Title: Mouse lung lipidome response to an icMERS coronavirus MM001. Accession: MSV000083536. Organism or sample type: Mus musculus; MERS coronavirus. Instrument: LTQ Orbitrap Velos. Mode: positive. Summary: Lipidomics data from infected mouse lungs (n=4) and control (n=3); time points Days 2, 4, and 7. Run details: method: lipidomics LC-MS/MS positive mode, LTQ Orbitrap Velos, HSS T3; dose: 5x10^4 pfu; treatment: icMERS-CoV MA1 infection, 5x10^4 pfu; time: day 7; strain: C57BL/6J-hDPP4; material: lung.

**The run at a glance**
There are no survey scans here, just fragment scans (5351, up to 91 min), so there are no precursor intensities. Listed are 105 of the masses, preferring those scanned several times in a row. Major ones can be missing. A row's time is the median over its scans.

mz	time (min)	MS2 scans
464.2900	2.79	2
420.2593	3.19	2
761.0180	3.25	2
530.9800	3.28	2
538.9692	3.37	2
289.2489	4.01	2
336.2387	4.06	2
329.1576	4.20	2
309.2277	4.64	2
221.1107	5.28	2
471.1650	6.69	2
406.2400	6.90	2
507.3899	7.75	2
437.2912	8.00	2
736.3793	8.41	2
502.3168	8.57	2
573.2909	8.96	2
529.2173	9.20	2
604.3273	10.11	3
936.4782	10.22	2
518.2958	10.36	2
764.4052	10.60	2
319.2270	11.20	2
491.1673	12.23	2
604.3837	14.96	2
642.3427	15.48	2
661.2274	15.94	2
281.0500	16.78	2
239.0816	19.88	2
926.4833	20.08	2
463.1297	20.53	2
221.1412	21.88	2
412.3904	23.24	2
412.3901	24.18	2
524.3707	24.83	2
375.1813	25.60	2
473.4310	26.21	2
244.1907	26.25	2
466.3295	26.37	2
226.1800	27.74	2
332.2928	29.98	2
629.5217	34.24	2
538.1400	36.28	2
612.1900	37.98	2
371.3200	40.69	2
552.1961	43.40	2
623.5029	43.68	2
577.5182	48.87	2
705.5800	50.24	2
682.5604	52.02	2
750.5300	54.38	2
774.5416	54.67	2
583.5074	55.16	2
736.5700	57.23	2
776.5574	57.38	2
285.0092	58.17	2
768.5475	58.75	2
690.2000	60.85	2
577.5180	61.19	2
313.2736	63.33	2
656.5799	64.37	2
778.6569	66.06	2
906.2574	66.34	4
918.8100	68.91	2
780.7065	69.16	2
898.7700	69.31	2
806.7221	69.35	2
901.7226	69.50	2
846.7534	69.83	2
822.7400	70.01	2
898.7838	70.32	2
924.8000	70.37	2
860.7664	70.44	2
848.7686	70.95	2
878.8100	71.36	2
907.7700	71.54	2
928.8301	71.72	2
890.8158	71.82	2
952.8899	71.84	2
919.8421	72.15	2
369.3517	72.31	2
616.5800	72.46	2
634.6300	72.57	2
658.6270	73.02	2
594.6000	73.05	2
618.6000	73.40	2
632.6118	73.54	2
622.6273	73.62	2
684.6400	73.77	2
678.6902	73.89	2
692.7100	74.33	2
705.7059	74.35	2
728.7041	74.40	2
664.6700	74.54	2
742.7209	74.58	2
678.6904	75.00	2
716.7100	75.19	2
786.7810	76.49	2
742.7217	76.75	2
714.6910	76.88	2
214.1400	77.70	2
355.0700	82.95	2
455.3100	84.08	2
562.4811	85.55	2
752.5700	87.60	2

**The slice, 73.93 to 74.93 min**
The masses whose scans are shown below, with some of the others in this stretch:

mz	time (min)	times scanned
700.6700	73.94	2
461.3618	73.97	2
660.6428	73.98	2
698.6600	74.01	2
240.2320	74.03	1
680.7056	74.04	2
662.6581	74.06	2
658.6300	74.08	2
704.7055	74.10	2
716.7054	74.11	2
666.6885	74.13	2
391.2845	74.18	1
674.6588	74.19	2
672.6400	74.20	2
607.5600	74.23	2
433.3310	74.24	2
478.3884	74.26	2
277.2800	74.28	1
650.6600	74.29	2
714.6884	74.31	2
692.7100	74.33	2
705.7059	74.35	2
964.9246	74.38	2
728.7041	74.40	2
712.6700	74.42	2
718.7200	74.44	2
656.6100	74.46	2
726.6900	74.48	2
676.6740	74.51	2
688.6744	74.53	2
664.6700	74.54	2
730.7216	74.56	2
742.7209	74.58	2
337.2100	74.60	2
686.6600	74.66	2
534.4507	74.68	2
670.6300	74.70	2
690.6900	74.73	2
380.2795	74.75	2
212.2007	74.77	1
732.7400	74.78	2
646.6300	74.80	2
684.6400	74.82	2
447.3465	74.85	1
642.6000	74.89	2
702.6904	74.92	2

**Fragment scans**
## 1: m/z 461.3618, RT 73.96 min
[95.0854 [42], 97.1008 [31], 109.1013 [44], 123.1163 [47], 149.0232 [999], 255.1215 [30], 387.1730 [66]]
Likely formula C29H48O4 ([M+H]+, ion C29H49O4+). Confidence 0.89. Class: Benzene and substituted derivatives.
Ranked candidates for C29H48O4 [M+H]+:
  1-O-decyl 2-O-undecyl benzene-1,2-dicarboxylate, CCCCCCCCCCCOC(=O)c1ccccc1C(=O)OCCCCCCCCCC: 0.19
  2-henicosoxycarbonylbenzoic acid, CCCCCCCCCCCCCCCCCCCCCOC(=O)c1ccccc1C(=O)O: 0.07
  1-O-decyl 2-O-(9-methyldecyl) benzene-1,2-dicarboxylate, CCCCCCCCCCOC(=O)c1ccccc1C(=O)OCCCCCCCCC(C)C: 0.03
  other: 0.71

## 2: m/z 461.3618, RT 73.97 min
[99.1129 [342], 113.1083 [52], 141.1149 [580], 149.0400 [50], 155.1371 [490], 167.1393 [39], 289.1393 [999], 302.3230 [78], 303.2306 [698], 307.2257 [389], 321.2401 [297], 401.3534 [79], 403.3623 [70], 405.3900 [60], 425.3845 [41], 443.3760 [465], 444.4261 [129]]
Composition C29H49O4+; not identified further. This scan alone may not settle the call.

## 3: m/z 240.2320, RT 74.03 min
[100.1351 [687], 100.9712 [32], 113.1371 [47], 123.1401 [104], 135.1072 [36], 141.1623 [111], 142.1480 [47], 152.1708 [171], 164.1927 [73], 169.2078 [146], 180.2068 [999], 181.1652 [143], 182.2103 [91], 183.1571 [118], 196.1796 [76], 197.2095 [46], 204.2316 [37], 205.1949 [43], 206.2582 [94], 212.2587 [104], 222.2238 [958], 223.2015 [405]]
Tentative composition C15H30NO+. Some main peaks are unassigned, so the spectrum may be mixed.

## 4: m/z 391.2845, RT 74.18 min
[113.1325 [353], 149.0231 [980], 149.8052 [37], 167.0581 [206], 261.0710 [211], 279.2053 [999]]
Fragments: 149.0231 C8H5O3+, 113.1325 C8H17+. Tentative composition C24H39O4+. Some main peaks are unassigned, so the spectrum may be mixed.

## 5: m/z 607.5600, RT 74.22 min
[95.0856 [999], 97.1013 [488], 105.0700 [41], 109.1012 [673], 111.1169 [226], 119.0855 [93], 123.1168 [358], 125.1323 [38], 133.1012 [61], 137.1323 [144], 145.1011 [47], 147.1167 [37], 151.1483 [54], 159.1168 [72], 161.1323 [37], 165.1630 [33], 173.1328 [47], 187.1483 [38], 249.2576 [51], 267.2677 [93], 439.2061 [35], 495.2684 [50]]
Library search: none. Formula: undetermined. Low-mass fragments fit 123.1168 C9H15+, 111.1169 C8H15+, 109.1012 C8H13+, 97.1013 C7H13+, 95.0856 C7H11+.

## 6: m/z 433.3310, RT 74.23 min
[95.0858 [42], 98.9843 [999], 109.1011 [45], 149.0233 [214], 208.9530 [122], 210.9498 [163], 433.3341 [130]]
Tentative composition C27H45O4+. This scan alone may not settle the call. Some main peaks are unassigned, so the spectrum may be mixed.

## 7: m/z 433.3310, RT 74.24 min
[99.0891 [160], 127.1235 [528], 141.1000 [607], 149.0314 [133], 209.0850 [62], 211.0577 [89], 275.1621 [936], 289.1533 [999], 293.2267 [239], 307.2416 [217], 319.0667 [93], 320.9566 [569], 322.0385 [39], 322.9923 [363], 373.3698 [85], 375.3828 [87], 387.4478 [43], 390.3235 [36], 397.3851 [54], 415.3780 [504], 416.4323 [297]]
Tentative composition C27H45O4+. Some main peaks are unassigned, so the spectrum may be mixed.

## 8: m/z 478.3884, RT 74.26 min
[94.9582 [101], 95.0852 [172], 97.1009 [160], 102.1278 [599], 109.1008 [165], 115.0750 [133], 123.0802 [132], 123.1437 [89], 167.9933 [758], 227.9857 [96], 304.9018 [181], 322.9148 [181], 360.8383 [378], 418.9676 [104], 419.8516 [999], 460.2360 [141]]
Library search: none. Formula: undetermined. Low-mass fragments fit 109.1008 C8H13+, 102.1278 C6H16N+, 97.1009 C7H13+, 95.0852 C7H11+.

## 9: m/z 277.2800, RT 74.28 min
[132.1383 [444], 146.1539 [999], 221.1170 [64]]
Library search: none. Formula: undetermined.

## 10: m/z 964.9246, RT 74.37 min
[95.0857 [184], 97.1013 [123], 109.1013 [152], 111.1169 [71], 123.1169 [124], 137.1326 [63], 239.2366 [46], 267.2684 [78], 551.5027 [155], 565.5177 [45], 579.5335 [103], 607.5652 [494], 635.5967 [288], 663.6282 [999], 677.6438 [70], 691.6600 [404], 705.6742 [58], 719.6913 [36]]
Lipid: TG 58:0 (C61H118O6, [M+NH4]+).

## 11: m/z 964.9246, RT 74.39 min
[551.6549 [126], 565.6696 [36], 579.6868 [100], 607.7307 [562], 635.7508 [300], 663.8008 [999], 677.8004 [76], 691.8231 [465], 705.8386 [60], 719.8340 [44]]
Tentative composition C61H122NO6+.

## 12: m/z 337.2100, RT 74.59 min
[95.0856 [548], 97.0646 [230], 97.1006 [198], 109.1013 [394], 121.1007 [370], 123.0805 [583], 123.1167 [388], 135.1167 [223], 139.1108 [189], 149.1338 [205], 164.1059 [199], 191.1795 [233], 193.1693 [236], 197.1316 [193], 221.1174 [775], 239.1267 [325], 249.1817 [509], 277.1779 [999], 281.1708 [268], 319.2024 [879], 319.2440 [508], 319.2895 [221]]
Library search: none. Formula: undetermined. Low-mass fragments fit 135.1167 C10H15+, 123.1167 C9H15+, 121.1007 C9H13+, 109.1013 C8H13+, 95.0856 C7H11+.

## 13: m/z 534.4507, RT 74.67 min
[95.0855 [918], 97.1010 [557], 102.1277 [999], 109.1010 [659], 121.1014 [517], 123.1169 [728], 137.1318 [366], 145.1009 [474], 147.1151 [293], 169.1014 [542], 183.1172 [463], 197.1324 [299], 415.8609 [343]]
Tentative composition C33H60NO4+. This scan alone may not settle the call. Confidence 0.77.

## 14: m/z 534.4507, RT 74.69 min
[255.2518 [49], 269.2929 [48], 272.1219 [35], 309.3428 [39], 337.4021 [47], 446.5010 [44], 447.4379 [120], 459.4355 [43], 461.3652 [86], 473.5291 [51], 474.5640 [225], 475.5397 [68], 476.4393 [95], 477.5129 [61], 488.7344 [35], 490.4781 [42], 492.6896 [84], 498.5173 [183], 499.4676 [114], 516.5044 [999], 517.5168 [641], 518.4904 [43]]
Tentative composition C33H60NO4+. This scan alone may not settle the call.

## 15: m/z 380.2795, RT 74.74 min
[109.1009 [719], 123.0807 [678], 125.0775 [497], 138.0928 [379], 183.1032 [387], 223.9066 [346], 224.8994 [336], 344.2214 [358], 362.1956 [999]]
Assigned product ions: 123.0807 C8H11O+, 109.1009 C8H13+. Tentative composition C22H38NO4+.

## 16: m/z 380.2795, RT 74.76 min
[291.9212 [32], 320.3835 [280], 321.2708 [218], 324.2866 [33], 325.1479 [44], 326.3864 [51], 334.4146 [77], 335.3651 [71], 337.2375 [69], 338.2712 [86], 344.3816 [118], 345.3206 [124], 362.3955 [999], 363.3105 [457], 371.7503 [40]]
Tentative composition C22H38NO4+. This scan alone may not settle the call. Some main peaks are unassigned, so the spectrum may be mixed.

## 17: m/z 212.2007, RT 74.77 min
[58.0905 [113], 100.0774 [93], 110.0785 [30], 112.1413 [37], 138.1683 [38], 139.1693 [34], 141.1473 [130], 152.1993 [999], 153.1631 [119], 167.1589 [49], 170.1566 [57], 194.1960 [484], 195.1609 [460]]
Tentative composition C13H26NO+. Some main peaks are unassigned, so the spectrum may be mixed.

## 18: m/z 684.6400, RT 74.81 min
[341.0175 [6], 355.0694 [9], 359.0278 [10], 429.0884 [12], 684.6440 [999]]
Likely siloxane background ion. Confidence 0.95.

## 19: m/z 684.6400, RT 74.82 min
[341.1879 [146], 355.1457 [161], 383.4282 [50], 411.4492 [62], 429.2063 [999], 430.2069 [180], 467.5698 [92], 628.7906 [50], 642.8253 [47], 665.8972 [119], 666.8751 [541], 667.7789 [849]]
Likely siloxane background ion. This scan alone may not settle the call. Confidence 0.93.

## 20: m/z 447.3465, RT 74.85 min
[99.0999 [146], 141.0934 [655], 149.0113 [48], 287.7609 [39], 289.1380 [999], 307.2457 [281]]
Likely formula C28H46O4 ([M+H]+, ion C28H47O4+). Some main peaks are unassigned, so the spectrum may be mixed.

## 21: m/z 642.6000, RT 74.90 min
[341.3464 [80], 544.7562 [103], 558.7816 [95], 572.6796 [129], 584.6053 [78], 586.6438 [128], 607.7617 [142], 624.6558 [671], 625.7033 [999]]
Tentative composition C39H80NO5+. This scan alone may not settle the call.

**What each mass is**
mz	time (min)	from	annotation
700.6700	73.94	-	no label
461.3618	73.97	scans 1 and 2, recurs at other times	probably C29H48O4 [M+H]+ (perhaps background, or a peak's tail)
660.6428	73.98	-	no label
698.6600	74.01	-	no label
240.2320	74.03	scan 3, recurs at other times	tentatively C15H30NO+ (the spectrum may be mixed) (perhaps background, or a peak's tail)
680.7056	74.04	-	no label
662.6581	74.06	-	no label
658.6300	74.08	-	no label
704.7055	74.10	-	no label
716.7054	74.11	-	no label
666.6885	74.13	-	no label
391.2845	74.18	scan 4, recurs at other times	tentatively C24H39O4+ (the spectrum may be mixed) (perhaps background, or a peak's tail)
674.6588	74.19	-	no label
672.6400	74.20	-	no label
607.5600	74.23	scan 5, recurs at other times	no label (perhaps background, or a peak's tail)
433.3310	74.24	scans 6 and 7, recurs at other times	tentatively C27H45O4+ (the spectrum may be mixed) (perhaps background, or a peak's tail)
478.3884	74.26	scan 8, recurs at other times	no label (perhaps background, or a peak's tail)
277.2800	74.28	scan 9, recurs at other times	no label (perhaps background, or a peak's tail)
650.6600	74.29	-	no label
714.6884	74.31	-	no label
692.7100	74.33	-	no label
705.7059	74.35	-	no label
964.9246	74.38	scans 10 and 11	TG 58:0, C61H118O6 [M+NH4]+
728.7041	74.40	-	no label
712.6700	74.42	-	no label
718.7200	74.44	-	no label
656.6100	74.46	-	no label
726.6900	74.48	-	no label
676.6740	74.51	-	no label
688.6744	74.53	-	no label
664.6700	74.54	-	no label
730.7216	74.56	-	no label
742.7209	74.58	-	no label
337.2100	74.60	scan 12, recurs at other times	no label (perhaps background, or a peak's tail)
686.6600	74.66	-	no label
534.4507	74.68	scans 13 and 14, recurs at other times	tentatively C33H60NO4+ (perhaps background, or a peak's tail)
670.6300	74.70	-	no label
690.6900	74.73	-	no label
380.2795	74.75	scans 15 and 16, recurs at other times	tentatively C22H38NO4+ (perhaps background, or a peak's tail)
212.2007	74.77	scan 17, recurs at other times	tentatively C13H26NO+ (the spectrum may be mixed) (perhaps background, or a peak's tail)
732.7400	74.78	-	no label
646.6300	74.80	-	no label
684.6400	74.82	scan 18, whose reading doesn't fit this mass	no label
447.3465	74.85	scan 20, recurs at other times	probably C28H46O4 [M+H]+ (the spectrum may be mixed) (perhaps background, or a peak's tail)
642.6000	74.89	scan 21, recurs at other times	tentatively C39H80NO5+ (perhaps background, or a peak's tail)
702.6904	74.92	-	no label